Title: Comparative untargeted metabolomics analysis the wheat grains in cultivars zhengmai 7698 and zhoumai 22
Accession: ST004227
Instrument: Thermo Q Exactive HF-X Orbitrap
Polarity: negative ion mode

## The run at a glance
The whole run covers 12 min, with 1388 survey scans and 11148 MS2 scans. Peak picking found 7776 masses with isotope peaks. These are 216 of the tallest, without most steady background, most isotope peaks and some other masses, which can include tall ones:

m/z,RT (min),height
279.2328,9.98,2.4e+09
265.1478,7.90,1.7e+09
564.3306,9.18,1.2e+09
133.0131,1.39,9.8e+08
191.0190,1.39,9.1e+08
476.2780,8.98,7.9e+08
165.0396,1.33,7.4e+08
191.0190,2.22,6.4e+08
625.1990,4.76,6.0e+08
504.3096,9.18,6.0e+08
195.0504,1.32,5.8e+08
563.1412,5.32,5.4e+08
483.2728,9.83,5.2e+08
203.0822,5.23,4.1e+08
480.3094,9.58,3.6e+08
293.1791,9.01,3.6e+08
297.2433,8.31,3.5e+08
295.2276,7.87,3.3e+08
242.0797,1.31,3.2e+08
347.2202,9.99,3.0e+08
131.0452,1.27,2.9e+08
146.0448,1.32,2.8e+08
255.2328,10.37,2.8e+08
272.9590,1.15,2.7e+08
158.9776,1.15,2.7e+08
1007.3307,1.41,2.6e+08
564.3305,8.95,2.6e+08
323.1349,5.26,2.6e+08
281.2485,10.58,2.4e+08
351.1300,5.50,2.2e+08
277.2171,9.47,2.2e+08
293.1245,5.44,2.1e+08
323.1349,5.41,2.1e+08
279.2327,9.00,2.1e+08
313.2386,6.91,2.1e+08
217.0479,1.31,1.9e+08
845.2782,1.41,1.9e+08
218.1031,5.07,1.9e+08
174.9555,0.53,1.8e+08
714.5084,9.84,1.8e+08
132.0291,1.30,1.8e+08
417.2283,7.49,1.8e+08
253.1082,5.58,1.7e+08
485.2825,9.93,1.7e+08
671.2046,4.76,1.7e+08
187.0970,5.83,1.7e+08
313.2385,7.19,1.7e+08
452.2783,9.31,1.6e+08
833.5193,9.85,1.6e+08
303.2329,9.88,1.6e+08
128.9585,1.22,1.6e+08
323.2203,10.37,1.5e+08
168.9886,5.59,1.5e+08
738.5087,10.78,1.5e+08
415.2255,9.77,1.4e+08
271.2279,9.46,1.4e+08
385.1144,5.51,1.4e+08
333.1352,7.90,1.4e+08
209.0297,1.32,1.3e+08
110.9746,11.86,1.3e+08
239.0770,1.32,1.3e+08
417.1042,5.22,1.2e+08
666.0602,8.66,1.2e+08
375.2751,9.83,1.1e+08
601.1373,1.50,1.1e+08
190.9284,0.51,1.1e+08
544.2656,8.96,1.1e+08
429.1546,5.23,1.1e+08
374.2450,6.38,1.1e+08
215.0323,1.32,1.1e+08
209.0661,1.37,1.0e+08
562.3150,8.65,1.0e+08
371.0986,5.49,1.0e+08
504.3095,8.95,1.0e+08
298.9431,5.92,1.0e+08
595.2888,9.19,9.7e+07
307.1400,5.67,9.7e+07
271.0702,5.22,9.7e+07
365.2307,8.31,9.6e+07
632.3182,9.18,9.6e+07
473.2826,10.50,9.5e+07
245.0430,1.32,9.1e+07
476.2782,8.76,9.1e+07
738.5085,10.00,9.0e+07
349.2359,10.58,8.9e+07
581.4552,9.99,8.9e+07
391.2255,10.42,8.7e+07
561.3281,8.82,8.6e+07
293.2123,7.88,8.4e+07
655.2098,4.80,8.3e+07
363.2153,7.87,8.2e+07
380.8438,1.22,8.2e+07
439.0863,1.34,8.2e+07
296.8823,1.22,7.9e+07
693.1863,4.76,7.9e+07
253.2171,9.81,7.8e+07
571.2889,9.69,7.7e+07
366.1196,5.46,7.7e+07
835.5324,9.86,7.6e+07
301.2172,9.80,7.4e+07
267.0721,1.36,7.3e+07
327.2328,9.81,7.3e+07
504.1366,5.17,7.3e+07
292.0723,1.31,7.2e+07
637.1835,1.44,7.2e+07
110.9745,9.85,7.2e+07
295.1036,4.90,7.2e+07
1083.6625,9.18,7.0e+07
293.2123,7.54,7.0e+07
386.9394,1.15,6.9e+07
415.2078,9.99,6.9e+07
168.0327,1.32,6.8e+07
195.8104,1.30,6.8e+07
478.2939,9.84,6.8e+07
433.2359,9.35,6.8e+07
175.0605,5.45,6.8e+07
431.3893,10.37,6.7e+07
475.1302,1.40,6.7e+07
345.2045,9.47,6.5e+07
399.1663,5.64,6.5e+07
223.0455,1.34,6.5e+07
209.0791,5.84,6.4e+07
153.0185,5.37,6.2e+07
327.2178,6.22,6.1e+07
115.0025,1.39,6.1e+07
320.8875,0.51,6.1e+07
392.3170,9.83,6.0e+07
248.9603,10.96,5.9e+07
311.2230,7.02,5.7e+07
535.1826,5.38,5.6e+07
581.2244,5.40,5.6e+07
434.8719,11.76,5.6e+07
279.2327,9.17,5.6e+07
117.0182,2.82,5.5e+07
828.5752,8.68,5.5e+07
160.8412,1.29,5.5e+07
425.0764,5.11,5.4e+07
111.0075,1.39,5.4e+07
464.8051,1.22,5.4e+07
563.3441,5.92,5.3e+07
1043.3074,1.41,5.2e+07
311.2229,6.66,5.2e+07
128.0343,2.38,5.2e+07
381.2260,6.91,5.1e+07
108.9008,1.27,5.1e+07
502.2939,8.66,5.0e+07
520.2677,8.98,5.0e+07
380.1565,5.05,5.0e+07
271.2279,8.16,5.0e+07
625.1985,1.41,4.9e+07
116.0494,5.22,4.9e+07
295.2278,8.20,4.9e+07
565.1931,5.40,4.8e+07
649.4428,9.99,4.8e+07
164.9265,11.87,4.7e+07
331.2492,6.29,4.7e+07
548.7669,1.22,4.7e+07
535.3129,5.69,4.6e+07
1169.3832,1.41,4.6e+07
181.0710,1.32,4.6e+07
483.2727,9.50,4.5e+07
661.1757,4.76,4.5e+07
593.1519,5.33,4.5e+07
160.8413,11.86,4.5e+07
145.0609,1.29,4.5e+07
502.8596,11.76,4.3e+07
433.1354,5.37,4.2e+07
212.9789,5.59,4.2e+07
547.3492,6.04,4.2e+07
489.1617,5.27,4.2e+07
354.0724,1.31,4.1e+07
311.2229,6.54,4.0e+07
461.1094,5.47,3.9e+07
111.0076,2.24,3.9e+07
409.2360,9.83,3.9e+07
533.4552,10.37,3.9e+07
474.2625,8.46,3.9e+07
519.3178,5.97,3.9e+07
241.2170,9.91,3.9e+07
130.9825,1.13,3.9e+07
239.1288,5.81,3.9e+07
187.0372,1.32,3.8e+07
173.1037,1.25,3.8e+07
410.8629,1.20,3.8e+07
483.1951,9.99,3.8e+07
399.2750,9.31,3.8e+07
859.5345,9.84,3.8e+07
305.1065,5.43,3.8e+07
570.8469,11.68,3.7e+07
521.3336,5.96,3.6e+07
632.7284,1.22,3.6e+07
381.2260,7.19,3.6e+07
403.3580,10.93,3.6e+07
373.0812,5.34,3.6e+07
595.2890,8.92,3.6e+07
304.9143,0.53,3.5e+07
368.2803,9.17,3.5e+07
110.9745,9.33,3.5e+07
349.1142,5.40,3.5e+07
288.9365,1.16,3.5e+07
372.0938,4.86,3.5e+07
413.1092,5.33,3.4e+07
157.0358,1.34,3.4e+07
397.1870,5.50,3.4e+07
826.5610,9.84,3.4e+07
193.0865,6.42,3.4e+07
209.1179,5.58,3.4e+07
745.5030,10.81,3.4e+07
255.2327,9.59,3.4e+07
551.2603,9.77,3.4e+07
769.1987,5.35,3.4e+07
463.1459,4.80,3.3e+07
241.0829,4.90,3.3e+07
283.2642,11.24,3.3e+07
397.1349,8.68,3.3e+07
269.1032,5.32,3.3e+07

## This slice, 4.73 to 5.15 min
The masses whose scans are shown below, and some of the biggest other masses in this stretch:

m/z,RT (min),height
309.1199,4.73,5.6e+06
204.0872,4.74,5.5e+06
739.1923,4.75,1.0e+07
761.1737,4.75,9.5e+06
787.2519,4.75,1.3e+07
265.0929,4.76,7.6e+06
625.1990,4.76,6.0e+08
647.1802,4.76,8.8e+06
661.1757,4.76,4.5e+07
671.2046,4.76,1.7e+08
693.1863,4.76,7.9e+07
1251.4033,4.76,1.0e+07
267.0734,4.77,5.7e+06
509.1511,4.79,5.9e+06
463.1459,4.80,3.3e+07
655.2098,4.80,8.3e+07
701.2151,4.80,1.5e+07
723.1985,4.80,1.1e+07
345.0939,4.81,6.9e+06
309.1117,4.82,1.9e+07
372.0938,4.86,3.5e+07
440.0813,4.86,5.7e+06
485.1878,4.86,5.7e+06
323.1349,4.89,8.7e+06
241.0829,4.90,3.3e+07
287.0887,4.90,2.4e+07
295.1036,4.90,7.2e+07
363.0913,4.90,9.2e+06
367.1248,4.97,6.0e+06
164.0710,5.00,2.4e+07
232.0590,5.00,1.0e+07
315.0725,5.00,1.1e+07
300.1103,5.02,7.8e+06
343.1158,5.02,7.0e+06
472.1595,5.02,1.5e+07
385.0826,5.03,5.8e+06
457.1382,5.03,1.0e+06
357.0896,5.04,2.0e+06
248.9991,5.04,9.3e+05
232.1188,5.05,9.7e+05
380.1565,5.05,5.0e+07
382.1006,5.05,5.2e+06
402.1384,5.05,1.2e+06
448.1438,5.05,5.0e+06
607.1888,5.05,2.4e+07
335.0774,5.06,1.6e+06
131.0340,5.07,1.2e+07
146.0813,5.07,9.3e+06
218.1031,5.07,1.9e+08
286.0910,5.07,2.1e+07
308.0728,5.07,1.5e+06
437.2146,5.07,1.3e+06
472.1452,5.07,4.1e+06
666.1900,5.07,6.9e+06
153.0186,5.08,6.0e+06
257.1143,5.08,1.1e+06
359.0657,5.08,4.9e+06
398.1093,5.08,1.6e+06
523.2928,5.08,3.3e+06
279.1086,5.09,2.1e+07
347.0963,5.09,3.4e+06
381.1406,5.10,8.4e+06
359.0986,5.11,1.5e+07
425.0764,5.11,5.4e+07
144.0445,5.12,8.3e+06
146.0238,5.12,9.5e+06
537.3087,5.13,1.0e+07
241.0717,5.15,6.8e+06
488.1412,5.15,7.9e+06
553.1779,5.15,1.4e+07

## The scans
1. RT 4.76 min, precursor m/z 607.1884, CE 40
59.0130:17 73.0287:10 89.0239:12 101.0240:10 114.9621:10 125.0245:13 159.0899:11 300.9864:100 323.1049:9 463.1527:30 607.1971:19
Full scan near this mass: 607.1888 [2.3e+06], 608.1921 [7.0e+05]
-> Ion formula probably C25H35O17-. A better scan would help confirm this.

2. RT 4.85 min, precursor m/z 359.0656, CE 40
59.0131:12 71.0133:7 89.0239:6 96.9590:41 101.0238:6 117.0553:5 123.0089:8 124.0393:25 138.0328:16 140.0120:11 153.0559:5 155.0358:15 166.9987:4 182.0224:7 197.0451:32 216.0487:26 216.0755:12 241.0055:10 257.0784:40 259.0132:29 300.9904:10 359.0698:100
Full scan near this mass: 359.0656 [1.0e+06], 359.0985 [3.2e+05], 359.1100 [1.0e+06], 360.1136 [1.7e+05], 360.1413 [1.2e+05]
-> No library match. No confident formula. The spectrum may be mixed.

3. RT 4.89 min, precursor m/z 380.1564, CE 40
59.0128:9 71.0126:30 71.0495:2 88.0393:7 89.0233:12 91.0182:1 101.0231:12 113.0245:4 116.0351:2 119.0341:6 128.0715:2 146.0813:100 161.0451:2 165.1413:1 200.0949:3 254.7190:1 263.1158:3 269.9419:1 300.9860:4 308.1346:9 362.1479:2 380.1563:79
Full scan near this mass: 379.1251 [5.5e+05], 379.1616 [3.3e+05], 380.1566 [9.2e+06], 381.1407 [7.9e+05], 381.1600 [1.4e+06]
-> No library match. No confident formula.

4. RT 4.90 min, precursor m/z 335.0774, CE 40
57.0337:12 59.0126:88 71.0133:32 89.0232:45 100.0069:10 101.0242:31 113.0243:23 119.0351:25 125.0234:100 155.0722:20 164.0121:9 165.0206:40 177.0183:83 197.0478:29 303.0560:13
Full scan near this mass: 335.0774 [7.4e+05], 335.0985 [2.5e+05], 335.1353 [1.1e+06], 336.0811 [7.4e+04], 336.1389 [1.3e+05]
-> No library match. No confident formula. The spectrum may be mixed.

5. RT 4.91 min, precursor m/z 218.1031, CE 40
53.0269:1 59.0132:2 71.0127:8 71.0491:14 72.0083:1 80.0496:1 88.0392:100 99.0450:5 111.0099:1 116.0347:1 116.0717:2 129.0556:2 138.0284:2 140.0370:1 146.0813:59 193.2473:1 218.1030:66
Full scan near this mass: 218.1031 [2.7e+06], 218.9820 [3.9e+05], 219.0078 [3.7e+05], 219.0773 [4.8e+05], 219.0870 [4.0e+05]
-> C9H17NO5, seen as [M-H]-. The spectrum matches pantothenic acid, CC(C)(CO)C(O)C(=O)NCCC(=O)O (MSI level 2).
Peak assignments:
218.1030 precursor
146.0813 C6H12NO3- (C3H4O2 lost)
129.0556 C6H9O3- (C3H7NO2 lost)
116.0717 C5H10NO2-
116.0347 C4H6NO3-
99.0450 C5H7O2-
88.0392 C3H6NO2-
72.0083 C2H2NO2-
71.0491 C4H7O-
71.0127 C3H3O2-
59.0132 C2H3O2- acetate or sugar cross-ring ion

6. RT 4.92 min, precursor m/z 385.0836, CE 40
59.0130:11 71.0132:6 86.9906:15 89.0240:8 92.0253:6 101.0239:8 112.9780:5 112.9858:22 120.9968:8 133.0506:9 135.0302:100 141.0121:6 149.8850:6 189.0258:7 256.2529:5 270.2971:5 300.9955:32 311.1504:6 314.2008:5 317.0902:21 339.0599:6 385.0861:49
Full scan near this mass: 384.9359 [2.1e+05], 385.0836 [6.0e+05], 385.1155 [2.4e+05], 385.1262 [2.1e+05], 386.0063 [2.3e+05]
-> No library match. No confident formula. The spectrum may be mixed.

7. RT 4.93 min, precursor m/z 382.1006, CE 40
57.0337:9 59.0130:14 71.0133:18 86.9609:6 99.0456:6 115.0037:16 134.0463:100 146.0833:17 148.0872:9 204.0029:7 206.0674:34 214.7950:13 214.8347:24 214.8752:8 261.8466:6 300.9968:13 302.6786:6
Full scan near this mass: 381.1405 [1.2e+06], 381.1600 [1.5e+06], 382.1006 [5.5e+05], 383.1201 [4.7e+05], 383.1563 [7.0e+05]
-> Tentatively S-N6-succinyladenosine, O=C(O)CC(Nc1ncnc2c1ncn2C1OC(CO)C(O)C1O)C(=O)O or a related isomer (C14H17N5O8, [M-H]-). (p = 0.53).
Peak assignments:
206.0674 C8H8N5O2-
148.0872 C8H10N3-
146.0833 C9H10N2-•
134.0463 C5H4N5-
115.0037 C4H3O4-
71.0133 C3H3O2-
59.0130 C2H3O2-
57.0337 C3H5O-
Ranked candidates for C14H17N5O8 [M-H]-:
S-N6-succinyladenosine, O=C(O)CC(Nc1ncnc2c1ncn2C1OC(CO)C(O)C1O)C(=O)O: 38%
not listed: 62%

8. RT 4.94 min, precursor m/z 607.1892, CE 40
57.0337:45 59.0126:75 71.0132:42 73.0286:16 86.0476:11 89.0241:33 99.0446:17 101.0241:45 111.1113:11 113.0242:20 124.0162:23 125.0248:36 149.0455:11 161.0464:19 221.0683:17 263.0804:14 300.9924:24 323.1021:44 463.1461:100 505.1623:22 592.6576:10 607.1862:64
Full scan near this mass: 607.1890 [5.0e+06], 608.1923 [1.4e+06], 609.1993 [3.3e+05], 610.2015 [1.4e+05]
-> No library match. No confident formula.

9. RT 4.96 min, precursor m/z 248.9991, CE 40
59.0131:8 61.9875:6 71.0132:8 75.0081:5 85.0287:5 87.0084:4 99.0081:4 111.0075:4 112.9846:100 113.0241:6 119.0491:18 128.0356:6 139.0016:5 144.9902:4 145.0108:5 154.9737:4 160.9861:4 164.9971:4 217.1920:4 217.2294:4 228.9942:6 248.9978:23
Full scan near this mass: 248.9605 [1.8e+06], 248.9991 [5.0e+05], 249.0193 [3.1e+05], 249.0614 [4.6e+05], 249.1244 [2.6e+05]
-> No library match. No confident formula. The spectrum may be mixed.

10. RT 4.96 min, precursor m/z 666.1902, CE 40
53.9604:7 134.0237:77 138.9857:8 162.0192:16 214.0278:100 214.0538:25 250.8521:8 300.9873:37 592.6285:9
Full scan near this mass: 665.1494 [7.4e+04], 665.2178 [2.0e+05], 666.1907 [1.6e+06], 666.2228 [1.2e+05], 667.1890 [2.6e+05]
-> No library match. Formula candidates: C18H42N3O19P2- 0.35.

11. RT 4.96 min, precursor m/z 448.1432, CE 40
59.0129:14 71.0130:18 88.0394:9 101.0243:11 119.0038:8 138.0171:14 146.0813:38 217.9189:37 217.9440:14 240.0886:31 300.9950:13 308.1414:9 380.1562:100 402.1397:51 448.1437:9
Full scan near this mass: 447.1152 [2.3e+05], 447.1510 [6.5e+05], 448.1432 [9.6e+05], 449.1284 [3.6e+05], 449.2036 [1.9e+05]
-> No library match. No confident formula.

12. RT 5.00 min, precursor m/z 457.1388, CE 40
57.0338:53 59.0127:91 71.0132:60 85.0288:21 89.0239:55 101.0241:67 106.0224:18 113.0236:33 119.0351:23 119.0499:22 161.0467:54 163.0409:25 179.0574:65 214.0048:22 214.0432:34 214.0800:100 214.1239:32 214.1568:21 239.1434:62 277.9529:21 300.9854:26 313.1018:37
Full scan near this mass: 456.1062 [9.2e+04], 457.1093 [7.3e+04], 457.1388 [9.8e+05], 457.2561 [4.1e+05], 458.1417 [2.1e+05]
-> C17H29O12S-; most likely C17H30O12S as [M-H]-. No structure assigned. (p = 0.75).
Peak assignments:
300.9854 C7H9O11S-
239.1434 C17H19O-
214.0800 C14H14S-•
119.0499 C8H7O-
119.0351 C4H7O4-
113.0236 C5H5O3-
101.0241 C4H5O3-
89.0239 C3H5O3-
85.0288 C4H5O2-
71.0132 C3H3O2-
59.0127 C2H3O2-
57.0338 C3H5O-
Ranked candidates for C17H30O12S [M-H]-:
CCC(SCC1OC(OC2C(CO)OC(OC)C(O)C2O)C(O)C(O)C1O)C(=O)O: 44%
CCC(SC1C(O)C(CO)OC(OC2C(CO)OC(OC)C(O)C2O)C1O)C(=O)O: 9%
not listed: 47%

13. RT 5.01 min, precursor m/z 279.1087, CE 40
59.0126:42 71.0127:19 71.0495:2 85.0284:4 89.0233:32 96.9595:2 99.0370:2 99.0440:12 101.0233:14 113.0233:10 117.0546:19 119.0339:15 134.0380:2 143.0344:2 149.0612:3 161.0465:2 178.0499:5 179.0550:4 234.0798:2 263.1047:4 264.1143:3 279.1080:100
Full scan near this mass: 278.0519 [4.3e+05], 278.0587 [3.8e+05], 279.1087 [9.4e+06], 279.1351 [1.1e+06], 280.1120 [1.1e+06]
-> Ion formula C11H19O8-; adduct and structure open. (p = 1.00).
Peak assignments:
279.1080 precursor
179.0550 C6H11O6-
119.0339 C4H7O4-
117.0546 C5H9O3-
113.0233 C5H5O3-
101.0233 C4H5O3-
99.0440 C5H7O2-
89.0233 C3H5O3-
85.0284 C4H5O2-
71.0495 C4H7O-
71.0127 C3H3O2-
59.0126 C2H3O2-

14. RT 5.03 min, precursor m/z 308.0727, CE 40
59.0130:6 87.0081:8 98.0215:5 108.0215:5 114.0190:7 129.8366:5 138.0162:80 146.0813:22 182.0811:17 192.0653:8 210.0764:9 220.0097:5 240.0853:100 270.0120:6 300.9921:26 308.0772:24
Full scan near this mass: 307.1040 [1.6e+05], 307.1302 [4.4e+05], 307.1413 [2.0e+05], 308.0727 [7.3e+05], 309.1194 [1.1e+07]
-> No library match. No confident formula.

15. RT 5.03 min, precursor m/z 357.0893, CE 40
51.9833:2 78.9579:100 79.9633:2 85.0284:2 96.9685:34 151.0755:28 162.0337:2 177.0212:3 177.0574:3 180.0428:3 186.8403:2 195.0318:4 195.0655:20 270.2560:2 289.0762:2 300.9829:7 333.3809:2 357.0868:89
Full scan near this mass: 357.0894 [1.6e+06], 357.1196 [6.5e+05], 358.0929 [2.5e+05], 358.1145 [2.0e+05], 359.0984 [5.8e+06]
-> Ion formula probably C11H22N2O7PS-. (p = 0.87).
Peak assignments:
357.0868 precursor
195.0655 C10H11O4-
151.0755 C9H11O2-
96.9685 H2O4P-
78.9579 O3P-

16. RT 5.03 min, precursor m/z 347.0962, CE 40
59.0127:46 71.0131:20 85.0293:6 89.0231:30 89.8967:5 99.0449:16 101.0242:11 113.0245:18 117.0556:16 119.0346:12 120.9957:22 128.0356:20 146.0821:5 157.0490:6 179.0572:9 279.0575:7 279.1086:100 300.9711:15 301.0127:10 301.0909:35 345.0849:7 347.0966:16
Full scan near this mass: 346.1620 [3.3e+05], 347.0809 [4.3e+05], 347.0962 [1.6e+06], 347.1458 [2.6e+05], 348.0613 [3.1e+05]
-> Ion formula C12H20NaO10-; adduct and structure open. This ion alone may not settle the call.

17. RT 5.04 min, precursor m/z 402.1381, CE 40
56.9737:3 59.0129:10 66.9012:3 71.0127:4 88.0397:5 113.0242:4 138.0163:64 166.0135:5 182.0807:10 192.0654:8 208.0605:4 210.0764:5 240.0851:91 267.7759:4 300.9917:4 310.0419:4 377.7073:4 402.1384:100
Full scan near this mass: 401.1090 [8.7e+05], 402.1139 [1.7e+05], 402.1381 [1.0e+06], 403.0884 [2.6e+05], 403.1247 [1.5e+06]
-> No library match. No confident formula.

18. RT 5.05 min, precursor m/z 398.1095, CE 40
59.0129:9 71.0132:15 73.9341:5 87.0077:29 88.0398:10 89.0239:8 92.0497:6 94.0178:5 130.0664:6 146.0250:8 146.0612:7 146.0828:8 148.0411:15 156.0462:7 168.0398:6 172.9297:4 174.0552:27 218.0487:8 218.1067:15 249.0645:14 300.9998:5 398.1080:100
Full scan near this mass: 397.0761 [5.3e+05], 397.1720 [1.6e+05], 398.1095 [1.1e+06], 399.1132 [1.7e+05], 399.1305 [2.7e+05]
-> Ion formula C17H20NO10-; adduct and structure open.

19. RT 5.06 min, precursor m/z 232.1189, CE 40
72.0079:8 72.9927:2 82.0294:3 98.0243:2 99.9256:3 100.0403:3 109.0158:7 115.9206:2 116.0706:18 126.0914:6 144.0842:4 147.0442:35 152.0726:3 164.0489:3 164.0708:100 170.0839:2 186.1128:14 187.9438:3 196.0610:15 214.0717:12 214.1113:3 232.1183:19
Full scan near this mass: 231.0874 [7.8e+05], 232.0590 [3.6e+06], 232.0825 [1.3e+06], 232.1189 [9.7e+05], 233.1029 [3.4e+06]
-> Ion formula probably C10H18NO5-. (p = 0.84) The spectrum may be mixed.
Peak assignments:
232.1183 precursor
186.1128 C9H16NO3- (CH2O2 lost)
164.0708 C9H10NO2-
147.0442 C9H7O2-
126.0914 C7H12NO-
116.0706 C5H10NO2-
72.0079 C2H2NO2-

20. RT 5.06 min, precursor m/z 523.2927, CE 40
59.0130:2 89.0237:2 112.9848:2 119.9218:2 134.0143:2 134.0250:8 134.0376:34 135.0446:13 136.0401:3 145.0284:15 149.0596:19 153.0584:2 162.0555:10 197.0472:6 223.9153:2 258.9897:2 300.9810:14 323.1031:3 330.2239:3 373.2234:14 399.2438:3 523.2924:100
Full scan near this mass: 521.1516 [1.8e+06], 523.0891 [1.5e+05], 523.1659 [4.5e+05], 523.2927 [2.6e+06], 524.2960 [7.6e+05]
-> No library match. No confident formula.

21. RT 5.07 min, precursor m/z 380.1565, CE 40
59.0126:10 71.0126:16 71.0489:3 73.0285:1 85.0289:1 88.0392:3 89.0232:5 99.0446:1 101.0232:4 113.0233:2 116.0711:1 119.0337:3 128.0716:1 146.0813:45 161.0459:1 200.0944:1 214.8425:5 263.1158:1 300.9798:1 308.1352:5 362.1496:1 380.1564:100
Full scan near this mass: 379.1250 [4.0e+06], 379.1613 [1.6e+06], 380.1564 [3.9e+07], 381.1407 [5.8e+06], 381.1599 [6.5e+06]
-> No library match. No confident formula.

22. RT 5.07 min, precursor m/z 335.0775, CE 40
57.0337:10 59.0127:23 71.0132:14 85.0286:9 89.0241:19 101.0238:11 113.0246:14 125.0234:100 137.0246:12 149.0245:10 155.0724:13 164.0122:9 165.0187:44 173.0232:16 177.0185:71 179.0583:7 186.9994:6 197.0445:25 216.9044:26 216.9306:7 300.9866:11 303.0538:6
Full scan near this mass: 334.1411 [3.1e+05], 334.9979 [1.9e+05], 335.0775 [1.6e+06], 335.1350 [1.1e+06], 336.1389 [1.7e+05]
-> Ion formula probably C16H15O8-. (p = 0.67) The spectrum may be mixed.
Peak assignments:
197.0445 C9H9O5-
177.0185 C9H5O4-
165.0187 C8H5O4-
125.0234 C6H5O3-
113.0246 C5H5O3-
101.0238 C4H5O3-
89.0241 C3H5O3-
85.0286 C4H5O2-
71.0132 C3H3O2-
59.0127 C2H3O2-
57.0337 C3H5O-

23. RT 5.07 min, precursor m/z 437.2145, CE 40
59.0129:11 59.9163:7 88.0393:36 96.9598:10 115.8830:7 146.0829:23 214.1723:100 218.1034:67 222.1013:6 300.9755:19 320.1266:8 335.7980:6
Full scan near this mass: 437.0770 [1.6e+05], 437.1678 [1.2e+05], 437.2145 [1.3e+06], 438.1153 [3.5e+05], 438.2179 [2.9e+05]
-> Elutes with scan 5, and the two masses fit one molecule, C9H17NO5, as [M-H]- there and [2M-H]- here. The ion is then C18H33N2O10-.

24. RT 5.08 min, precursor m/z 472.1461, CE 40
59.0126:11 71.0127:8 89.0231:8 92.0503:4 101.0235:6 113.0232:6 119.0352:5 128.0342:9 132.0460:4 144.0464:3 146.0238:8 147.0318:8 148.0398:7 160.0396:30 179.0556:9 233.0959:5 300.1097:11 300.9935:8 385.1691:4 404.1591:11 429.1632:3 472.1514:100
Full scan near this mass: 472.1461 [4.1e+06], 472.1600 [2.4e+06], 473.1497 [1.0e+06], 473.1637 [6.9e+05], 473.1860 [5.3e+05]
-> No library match. No confident formula. Mass differences fit C12H20O10 to 148.0398.

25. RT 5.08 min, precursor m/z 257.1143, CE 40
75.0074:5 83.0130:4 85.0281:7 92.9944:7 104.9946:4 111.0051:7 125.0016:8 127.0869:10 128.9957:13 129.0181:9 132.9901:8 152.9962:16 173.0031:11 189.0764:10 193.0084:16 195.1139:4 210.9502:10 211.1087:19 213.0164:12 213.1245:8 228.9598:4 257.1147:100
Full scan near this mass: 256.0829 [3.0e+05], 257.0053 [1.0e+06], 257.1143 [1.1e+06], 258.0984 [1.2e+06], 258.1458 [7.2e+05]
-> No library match. No confident formula. The spectrum may be mixed.

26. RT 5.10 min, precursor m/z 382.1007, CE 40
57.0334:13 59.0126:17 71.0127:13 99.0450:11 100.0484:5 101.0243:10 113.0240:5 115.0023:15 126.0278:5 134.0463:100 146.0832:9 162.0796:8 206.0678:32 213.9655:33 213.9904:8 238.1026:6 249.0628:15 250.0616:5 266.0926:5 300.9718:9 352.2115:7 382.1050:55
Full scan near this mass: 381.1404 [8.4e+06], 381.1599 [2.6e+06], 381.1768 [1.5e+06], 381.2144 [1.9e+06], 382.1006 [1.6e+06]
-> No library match. No confident formula. Mass differences fit C6H8O6 to 206.0678. The spectrum may be mixed.

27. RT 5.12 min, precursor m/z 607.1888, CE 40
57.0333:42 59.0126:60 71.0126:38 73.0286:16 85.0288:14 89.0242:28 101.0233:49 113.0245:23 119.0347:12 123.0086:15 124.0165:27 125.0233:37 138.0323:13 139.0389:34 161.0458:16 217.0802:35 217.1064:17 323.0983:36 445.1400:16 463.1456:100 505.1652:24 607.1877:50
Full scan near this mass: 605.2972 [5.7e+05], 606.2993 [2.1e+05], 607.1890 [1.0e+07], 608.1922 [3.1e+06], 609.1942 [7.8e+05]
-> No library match. No confident formula.

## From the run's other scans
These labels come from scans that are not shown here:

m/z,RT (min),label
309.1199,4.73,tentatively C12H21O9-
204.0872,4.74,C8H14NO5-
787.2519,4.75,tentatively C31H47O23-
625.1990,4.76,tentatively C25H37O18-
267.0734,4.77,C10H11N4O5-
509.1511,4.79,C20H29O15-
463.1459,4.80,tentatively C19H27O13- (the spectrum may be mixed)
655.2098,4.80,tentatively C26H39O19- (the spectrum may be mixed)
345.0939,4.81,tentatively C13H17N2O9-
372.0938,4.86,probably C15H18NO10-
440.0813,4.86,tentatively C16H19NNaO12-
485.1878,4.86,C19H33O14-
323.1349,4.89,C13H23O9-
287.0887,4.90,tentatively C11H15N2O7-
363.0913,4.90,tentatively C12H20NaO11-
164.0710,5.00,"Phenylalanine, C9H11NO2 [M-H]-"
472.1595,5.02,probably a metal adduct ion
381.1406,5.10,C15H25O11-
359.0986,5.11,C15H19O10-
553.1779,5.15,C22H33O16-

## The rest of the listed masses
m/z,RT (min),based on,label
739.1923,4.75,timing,probably [M+CF3COO]- of the molecule that gives 625.1990 (tentatively C25H38O18)
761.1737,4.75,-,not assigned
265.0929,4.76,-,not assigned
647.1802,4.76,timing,probably [M+Na-2H]- of the molecule that gives 625.1990 (tentatively C25H38O18)
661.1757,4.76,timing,probably [M+Cl]- of the molecule that gives 625.1990 (tentatively C25H38O18)
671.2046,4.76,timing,probably [M+HCOO]- of the molecule that gives 625.1990 (tentatively C25H38O18)
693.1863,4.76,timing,probably [M-H+HCOONa]- of the molecule that gives 625.1990 (tentatively C25H38O18)
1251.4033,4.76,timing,probably [2M-H]- of the molecule that gives 625.1990 (tentatively C25H38O18)
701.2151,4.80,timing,probably [M+HCOO]- of the molecule that gives 655.2098 (tentatively C26H40O19)
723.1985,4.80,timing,probably [M-H+HCOONa]- of the molecule that gives 655.2098 (tentatively C26H40O19)
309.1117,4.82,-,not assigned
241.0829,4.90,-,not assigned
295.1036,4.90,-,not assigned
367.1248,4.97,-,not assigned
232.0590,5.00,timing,probably [M-H+HCOONa]- of the molecule that gives 164.0710 (Phenylalanine)
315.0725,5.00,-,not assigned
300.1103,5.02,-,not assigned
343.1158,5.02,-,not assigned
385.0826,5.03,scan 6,not assigned
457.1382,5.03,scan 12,probably C17H30O12S [M-H]-
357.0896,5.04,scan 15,tentatively C11H22N2O7PS-
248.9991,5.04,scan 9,not assigned
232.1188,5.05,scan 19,tentatively C10H18NO5- (the spectrum may be mixed)
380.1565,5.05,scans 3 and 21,not assigned
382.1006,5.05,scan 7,"tentatively S-N6-succinyladenosine or an isomer, C14H17N5O8 [M-H]-"
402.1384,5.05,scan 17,not assigned
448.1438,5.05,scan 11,not assigned
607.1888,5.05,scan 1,tentatively C25H35O17-
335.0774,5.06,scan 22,tentatively C16H15O8- (the spectrum may be mixed)
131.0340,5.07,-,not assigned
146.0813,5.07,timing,probably an in-source fragment of the molecule that gives 218.1031 (putatively pantothenic acid)
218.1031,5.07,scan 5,"putatively pantothenic acid, C9H17NO5 [M-H]-"
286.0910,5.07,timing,probably [M-H+HCOONa]- of the molecule that gives 218.1031 (putatively pantothenic acid)
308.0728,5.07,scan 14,not assigned
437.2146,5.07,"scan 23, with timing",probably [2M-H]- of the molecule that gives 218.1031 (putatively pantothenic acid)
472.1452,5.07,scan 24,not assigned
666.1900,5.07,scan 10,not assigned
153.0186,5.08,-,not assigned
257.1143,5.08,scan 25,not assigned
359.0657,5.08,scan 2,not assigned
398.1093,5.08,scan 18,probably C17H20NO10-
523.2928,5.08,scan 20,not assigned
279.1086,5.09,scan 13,C11H19O8-
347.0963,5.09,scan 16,probably C12H20NaO10-
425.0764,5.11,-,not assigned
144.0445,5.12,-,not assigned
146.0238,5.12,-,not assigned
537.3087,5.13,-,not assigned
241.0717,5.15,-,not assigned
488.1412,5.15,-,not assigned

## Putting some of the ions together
- At 4.76 min, 7 masses probably come from one molecule, C25H38O18: 625.1990 [M-H]-, 671.2046 [M+HCOO]-, 661.1757 [M+Cl]-, 647.1802 [M+Na-2H]-, 693.1863 [M-H+HCOONa]-, 739.1923 [M+CF3COO]- and 1251.4033 [2M-H]-.
- At 4.80 min, 3 masses probably come from one molecule, C26H40O19: 655.2098 [M-H]-, 701.2151 [M+HCOO]- and 723.1985 [M-H+HCOONa]-.
- At 5.00 min, 2 masses probably come from one molecule, Phenylalanine (C9H11NO2): 164.0710 [M-H]- and 232.0590 [M-H+HCOONa]-.
- At 5.07 min, 4 masses probably come from one molecule, putatively pantothenic acid (C9H17NO5): 218.1031 [M-H]-, 286.0910 [M-H+HCOONa]-, 437.2146 [2M-H]- and 146.0813 fragment.